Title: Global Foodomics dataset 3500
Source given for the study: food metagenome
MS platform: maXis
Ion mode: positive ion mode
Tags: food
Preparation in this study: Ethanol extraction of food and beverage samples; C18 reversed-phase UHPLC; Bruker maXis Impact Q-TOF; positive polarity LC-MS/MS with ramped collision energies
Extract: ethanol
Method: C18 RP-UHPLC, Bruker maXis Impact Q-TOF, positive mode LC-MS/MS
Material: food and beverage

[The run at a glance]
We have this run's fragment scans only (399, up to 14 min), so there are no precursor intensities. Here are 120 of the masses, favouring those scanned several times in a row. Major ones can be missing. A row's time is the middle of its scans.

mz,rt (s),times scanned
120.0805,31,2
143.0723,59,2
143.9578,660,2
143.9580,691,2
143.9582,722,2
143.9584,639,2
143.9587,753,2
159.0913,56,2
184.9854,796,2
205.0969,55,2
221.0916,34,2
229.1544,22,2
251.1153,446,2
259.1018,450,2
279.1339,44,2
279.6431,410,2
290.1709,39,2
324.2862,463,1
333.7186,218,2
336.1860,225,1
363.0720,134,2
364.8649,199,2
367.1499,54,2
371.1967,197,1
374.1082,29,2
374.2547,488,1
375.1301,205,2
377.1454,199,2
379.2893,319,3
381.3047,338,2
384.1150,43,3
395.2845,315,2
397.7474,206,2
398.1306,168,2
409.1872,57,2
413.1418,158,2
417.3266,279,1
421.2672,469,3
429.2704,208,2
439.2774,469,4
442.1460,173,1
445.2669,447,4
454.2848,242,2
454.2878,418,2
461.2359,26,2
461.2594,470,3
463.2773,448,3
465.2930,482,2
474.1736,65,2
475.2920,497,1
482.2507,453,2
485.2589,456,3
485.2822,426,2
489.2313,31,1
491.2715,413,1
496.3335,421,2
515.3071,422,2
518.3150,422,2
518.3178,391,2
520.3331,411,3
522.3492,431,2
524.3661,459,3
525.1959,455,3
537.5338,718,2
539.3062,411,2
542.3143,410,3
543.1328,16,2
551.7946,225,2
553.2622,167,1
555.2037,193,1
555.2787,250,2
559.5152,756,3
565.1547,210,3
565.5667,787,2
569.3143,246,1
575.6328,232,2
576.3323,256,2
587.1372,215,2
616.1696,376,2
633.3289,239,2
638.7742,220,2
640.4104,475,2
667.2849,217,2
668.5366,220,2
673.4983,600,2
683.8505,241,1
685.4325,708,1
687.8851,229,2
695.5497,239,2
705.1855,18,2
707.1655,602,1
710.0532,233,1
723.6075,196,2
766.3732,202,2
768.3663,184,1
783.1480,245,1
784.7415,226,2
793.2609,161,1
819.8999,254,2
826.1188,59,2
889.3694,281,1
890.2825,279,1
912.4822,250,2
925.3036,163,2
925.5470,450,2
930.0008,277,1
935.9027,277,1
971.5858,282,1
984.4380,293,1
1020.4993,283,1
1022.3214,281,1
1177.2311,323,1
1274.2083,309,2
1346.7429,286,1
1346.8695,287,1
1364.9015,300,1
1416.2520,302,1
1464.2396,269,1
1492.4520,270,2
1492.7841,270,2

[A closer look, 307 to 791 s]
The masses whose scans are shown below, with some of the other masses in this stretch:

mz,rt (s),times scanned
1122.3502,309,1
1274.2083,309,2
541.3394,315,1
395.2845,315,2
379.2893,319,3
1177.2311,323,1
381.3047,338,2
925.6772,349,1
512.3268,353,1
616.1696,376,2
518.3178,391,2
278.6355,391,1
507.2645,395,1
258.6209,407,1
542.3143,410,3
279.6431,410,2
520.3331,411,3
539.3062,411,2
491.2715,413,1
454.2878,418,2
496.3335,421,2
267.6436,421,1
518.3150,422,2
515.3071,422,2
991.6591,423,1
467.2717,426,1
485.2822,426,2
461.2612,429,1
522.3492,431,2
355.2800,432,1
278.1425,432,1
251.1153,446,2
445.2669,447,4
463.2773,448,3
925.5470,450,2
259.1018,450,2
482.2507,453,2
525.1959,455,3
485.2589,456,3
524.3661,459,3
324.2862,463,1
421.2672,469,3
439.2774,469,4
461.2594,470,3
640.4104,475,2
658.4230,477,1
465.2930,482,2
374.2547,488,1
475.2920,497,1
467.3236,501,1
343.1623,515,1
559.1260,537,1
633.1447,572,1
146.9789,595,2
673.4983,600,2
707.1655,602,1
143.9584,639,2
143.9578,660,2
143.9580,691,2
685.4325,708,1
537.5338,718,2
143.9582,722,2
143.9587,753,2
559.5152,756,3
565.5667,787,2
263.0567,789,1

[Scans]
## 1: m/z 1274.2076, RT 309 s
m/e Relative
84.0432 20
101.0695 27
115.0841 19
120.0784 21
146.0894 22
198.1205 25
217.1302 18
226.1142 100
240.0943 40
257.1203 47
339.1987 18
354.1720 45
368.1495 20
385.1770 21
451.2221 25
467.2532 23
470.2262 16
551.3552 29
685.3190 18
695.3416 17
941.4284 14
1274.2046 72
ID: Low-mass fragments fit 101.0695 C4H9N2O+.

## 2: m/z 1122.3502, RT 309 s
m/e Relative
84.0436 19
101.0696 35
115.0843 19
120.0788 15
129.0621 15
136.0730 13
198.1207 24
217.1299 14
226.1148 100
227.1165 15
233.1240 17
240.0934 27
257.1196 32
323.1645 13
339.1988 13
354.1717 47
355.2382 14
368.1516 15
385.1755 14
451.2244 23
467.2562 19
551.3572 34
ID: Low-mass fragments fit 101.0696 C4H9N2O+, 84.0436 C4H6NO+. Commonly read as 84.0436 (glutamate or glutamine fragment), though other structures fit.

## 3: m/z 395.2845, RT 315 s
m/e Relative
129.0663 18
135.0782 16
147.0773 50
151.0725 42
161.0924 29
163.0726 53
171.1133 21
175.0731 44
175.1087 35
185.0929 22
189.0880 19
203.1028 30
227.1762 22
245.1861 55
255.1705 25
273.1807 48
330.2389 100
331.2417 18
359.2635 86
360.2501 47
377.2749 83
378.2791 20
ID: Losses from the precursor: H2O to 377.2749, 2 H2O to 359.2635.

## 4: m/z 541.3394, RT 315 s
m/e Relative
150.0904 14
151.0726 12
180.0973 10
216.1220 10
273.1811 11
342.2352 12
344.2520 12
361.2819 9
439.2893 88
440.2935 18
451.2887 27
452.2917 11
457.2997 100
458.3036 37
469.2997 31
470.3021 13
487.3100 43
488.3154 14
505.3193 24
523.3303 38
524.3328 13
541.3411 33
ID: Losses from the precursor: H2O to 523.3303, 2 H2O to 505.3193.

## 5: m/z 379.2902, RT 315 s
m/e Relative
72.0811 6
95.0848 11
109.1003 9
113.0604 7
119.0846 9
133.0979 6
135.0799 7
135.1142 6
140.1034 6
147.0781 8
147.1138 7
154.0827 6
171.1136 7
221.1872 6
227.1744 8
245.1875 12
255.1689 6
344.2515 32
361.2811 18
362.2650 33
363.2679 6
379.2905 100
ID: Losses from the precursor: NH3 to 362.2650, H2O + NH3 to 344.2515. Low-mass fragments fit 119.0846 C9H11+, 113.0604 C6H9O2+, 109.1003 C8H13+, 95.0848 C7H11+, 72.0811 C4H10N+.

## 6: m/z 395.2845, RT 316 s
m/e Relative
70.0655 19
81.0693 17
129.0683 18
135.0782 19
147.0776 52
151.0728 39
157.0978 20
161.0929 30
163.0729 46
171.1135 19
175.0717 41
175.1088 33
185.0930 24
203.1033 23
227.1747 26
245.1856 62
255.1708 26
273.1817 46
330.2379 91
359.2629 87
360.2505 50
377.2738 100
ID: Losses from the precursor: H2O to 377.2738, 2 H2O to 359.2629. Low-mass fragments fit 81.0693 C6H9+, 70.0655 C4H8N+. Commonly read as 70.0655 (proline immonium), though other structures fit.

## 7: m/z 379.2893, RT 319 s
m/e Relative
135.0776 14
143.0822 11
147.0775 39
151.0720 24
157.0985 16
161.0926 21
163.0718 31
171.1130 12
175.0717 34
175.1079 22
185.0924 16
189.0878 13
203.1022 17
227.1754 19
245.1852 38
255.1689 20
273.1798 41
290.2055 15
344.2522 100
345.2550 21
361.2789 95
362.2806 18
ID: Losses from the precursor: H2O to 361.2789, H2O + NH3 to 344.2522.

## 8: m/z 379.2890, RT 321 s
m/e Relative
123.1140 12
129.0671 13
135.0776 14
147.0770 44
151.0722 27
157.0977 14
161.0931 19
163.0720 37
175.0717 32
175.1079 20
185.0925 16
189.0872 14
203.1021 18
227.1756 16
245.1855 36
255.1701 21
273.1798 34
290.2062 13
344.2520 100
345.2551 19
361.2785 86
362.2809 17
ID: Losses from the precursor: H2O to 361.2785, H2O + NH3 to 344.2520.

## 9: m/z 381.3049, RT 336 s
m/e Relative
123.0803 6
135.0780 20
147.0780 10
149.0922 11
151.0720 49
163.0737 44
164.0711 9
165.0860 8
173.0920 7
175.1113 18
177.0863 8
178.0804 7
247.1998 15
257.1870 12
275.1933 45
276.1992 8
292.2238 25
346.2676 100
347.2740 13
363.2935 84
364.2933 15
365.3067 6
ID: Losses from the precursor: H2O to 363.2935, H2O + NH3 to 346.2676.

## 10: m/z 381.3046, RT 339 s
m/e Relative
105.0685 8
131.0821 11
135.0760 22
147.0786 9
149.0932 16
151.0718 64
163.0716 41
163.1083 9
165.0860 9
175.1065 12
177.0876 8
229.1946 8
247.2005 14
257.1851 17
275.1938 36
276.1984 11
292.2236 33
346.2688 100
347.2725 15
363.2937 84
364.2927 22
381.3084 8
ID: Losses from the precursor: H2O to 363.2937, H2O + NH3 to 346.2688.

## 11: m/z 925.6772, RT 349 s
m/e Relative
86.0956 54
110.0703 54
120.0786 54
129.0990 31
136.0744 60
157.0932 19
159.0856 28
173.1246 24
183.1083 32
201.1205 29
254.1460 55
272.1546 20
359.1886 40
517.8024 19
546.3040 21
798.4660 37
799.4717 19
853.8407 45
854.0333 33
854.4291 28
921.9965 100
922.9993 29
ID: Low-mass fragments fit 86.0956 C5H12N+. Commonly read as 86.0956 (leucine or isoleucine immonium), though other structures fit.

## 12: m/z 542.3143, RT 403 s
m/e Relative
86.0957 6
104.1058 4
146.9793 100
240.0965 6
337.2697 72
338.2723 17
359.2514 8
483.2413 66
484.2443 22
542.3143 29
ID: Best ion formula, uncertain: C28H48NO7S+. This spectrum alone may not be enough to confirm it.
Peak assignments: 86.0957 = C5H12N+; 104.1058 = C5H14NO+; 146.9793 = C3HNO6+•; 483.2413 = C25H39O7S+ (loss of C3H9N); 542.3143 = precursor

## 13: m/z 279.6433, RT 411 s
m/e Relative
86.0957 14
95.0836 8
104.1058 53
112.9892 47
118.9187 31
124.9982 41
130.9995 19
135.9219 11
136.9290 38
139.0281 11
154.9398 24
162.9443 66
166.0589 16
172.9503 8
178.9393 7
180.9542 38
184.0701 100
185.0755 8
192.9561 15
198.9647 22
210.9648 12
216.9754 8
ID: No annotation.

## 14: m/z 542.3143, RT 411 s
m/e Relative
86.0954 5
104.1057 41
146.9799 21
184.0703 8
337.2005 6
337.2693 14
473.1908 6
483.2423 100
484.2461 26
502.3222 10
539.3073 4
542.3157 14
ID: Losses from the precursor: C3H9N to 483.2423. Low-mass fragments fit 104.1057 C5H14NO+, 86.0954 C5H12N+. Commonly read as 104.1057 (choline), though other structures fit.

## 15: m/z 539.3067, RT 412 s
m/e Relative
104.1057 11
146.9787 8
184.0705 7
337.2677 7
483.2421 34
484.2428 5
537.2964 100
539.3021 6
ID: Losses from the precursor: C4H8 to 483.2421. Low-mass fragments fit 104.1057 C5H14NO+.

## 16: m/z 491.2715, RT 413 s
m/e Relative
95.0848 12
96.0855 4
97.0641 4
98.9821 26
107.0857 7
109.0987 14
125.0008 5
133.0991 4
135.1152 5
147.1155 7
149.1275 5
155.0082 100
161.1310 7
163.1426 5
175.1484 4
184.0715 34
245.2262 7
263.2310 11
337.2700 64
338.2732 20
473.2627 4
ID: Low-mass fragments fit 107.0857 C8H11+, 95.0848 C7H11+.

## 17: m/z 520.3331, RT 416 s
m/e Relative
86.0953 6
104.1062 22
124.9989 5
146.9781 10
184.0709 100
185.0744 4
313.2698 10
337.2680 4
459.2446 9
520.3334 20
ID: Low-mass fragments fit 104.1062 C5H14NO+, 86.0953 C5H12N+. Commonly read as 104.1062 (choline), though other structures fit.

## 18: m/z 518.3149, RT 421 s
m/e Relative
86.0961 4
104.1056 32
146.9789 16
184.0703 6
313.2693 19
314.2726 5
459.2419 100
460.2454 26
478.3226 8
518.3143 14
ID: Best ion formula, uncertain: C22H48NO12+. This spectrum alone may not be enough to confirm it.
Peak assignments: 459.2419 = C19H39O12+ (loss of C3H9N); 518.3143 = precursor

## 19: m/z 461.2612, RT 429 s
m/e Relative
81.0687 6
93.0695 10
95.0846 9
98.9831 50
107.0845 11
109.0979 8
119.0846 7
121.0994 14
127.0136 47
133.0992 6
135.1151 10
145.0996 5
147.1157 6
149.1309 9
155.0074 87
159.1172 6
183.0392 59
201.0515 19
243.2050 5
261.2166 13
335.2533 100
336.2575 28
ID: Low-mass fragments fit 159.1172 C12H15+, 119.0846 C9H11+, 95.0846 C7H11+, 93.0695 C7H9+.

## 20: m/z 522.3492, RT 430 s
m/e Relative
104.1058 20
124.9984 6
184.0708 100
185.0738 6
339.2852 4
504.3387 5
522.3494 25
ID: Best ion formula, uncertain: C24H54NNaO7P+. This ion alone may not settle the call.
Peak assignments: 104.1058 = C5H14NO+; 339.2852 = C19H40NaO3+ (loss of C5H14NO4P); 504.3387 = C24H52NNaO6P+ (loss of H2O); 522.3494 = precursor

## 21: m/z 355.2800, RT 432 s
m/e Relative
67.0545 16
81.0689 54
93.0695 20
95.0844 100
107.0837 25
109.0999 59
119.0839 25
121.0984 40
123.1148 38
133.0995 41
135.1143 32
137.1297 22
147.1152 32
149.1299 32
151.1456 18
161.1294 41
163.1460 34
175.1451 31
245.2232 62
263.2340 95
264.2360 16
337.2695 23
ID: Losses from the precursor: H2O to 337.2695. Low-mass fragments fit 93.0695 C7H9+, 67.0545 C5H7+. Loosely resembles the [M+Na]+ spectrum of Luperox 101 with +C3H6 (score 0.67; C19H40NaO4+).

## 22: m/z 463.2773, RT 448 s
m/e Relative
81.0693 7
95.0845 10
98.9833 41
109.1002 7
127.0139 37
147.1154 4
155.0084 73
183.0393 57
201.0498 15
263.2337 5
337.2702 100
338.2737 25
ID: Low-mass fragments fit 109.1002 C8H13+, 81.0693 C6H9+.

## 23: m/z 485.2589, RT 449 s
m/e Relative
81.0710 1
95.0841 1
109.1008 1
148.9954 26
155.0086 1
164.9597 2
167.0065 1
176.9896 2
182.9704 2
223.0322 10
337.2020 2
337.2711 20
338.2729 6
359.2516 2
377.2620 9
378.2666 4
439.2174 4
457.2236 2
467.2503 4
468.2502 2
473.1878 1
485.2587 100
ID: Losses from the precursor: C2H6O to 439.2174. Low-mass fragments fit 109.1008 C8H13+.

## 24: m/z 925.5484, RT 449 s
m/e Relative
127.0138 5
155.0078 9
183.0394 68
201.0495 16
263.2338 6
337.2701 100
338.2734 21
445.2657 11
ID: Best ion formula, uncertain: C46H87O14P2+. This ion alone may not settle the call. Some main peaks are unassigned, so the spectrum may be mixed.

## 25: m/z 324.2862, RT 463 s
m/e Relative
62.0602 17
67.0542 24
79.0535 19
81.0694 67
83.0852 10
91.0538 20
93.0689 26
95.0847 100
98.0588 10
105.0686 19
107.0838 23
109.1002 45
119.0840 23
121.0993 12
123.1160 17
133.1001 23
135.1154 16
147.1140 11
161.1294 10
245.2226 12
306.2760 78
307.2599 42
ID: Ion C20H38NO2+, likely [M+H]+ of C20H37NO2; structure open.
Peak assignments: 62.0602 = C2H8NO+; 67.0542 = C5H7+; 79.0535 = C6H7+; 81.0694 = C6H9+; 83.0852 = C6H11+; 91.0538 = C7H7+; 93.0689 = C7H9+; 95.0847 = C7H11+; 98.0588 = C5H8NO+; 105.0686 = C8H9+; 109.1002 = C8H13+; 123.1160 = C9H15+; 133.1001 = C10H13+; 135.1154 = C10H15+ (loss of C10H23NO2)

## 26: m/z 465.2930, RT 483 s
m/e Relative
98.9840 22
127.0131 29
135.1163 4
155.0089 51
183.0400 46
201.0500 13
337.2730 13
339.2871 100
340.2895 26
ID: Ion C23H46O7P+, likely [M+H]+ of C23H45O7P; structure open. Class: Glycerophospholipids.
Ranked candidates for C23H45O7P [M+H]+: 48% CCCCCCCCC=CCCCCCCCC(=O)OCC(O)COP(=O)(O)OCC; 19% CCCCCCCCC=CCCCCCCCC(=O)OCC(O)COP(=O)(OC)OC; 33% something else
Peak assignments: 98.9840 = H4O4P+; 135.1163 = C10H15+; 155.0089 = C3H8O5P+; 183.0400 = C5H12O5P+; 337.2730 = C21H37O3+; 339.2871 = C21H39O3+ (loss of C2H7O4P)

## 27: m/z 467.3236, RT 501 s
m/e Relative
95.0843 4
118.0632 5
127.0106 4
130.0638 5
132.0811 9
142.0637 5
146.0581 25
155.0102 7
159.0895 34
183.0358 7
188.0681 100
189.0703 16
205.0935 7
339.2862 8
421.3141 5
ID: Lipid FA 18:2 amide of tryptophan (C29H42N2O3, [M+H]+), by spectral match. Double-bond position and branching are not determined. Belongs to N-acyl amide.
Peak assignments: 95.0843 = C7H11+; 130.0638 = C9H8N+; 132.0811 = C9H10N+; 142.0637 = C10H8N+

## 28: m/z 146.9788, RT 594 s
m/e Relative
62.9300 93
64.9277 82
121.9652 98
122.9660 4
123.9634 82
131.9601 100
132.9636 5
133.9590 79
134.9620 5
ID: Likely inorganic or metal-containing ion.

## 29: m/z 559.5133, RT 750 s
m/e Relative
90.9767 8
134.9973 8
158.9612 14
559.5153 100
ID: Likely inorganic or metal-containing ion. A better scan would help confirm this.

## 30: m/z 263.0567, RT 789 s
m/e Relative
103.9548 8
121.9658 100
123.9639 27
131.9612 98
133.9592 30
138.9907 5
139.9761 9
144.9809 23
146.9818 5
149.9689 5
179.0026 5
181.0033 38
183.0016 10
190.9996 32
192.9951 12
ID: Likely inorganic or metal-containing ion.

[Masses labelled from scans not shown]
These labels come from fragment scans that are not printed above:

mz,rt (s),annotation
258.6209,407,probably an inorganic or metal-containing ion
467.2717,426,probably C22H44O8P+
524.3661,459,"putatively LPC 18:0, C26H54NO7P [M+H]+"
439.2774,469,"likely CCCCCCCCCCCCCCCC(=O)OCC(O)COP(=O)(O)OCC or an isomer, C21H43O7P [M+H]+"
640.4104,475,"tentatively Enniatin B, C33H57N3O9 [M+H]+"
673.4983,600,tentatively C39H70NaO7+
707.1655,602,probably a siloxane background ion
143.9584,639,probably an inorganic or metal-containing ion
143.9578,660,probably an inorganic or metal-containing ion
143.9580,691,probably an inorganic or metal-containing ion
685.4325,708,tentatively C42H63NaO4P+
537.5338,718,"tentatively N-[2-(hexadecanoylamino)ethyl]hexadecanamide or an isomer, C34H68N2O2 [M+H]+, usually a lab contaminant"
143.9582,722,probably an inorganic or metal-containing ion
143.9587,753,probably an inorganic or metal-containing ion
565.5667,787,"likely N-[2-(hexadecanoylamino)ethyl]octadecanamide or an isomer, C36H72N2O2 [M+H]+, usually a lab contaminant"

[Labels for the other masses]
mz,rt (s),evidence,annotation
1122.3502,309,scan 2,unlabelled
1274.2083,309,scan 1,unlabelled
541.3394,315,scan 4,unlabelled
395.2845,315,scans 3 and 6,unlabelled
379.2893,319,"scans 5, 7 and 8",unlabelled
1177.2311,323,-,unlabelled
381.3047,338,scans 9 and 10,unlabelled
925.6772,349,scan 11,unlabelled
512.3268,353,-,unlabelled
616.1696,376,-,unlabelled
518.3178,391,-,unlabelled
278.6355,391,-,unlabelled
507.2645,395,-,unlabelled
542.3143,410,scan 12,tentatively C28H48NO7S+
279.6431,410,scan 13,unlabelled
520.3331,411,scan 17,unlabelled
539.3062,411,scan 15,unlabelled
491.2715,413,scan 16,unlabelled
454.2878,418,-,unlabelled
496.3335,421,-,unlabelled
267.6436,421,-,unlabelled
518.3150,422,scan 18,tentatively C22H48NO12+
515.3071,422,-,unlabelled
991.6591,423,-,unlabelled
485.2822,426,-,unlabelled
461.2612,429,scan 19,unlabelled
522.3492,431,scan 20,tentatively C24H54NNaO7P+
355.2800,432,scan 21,unlabelled
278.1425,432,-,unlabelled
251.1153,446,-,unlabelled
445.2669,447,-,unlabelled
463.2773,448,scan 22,unlabelled
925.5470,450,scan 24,tentatively C46H87O14P2+ (the spectrum may be mixed)
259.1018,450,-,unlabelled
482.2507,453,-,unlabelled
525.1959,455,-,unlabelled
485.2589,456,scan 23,unlabelled
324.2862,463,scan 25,probably C20H37NO2 [M+H]+
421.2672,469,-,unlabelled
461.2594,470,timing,probably [M+Na]+ of the molecule that gives 439.2774 (likely CCCCCCCCCCCCCCCC(=O)OCC(O)COP(=O)(O)OCC or an isomer)
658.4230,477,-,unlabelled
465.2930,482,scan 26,probably C23H45O7P [M+H]+
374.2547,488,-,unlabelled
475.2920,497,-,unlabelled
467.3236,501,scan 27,"putatively FA 18:2 amide of tryptophan, C29H42N2O3 [M+H]+"
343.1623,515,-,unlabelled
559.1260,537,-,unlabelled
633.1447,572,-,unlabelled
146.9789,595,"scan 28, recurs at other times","probably an inorganic or metal-containing ion (perhaps background, or a peak's tail)"
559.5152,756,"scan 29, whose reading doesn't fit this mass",unlabelled
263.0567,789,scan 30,probably an inorganic or metal-containing ion

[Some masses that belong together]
- At 469 s, 2 masses probably come from one molecule, likely CCCCCCCCCCCCCCCC(=O)OCC(O)COP(=O)(O)OCC or an isomer (C21H43O7P): 439.2774 [M+H]+ and 461.2594 [M+Na]+.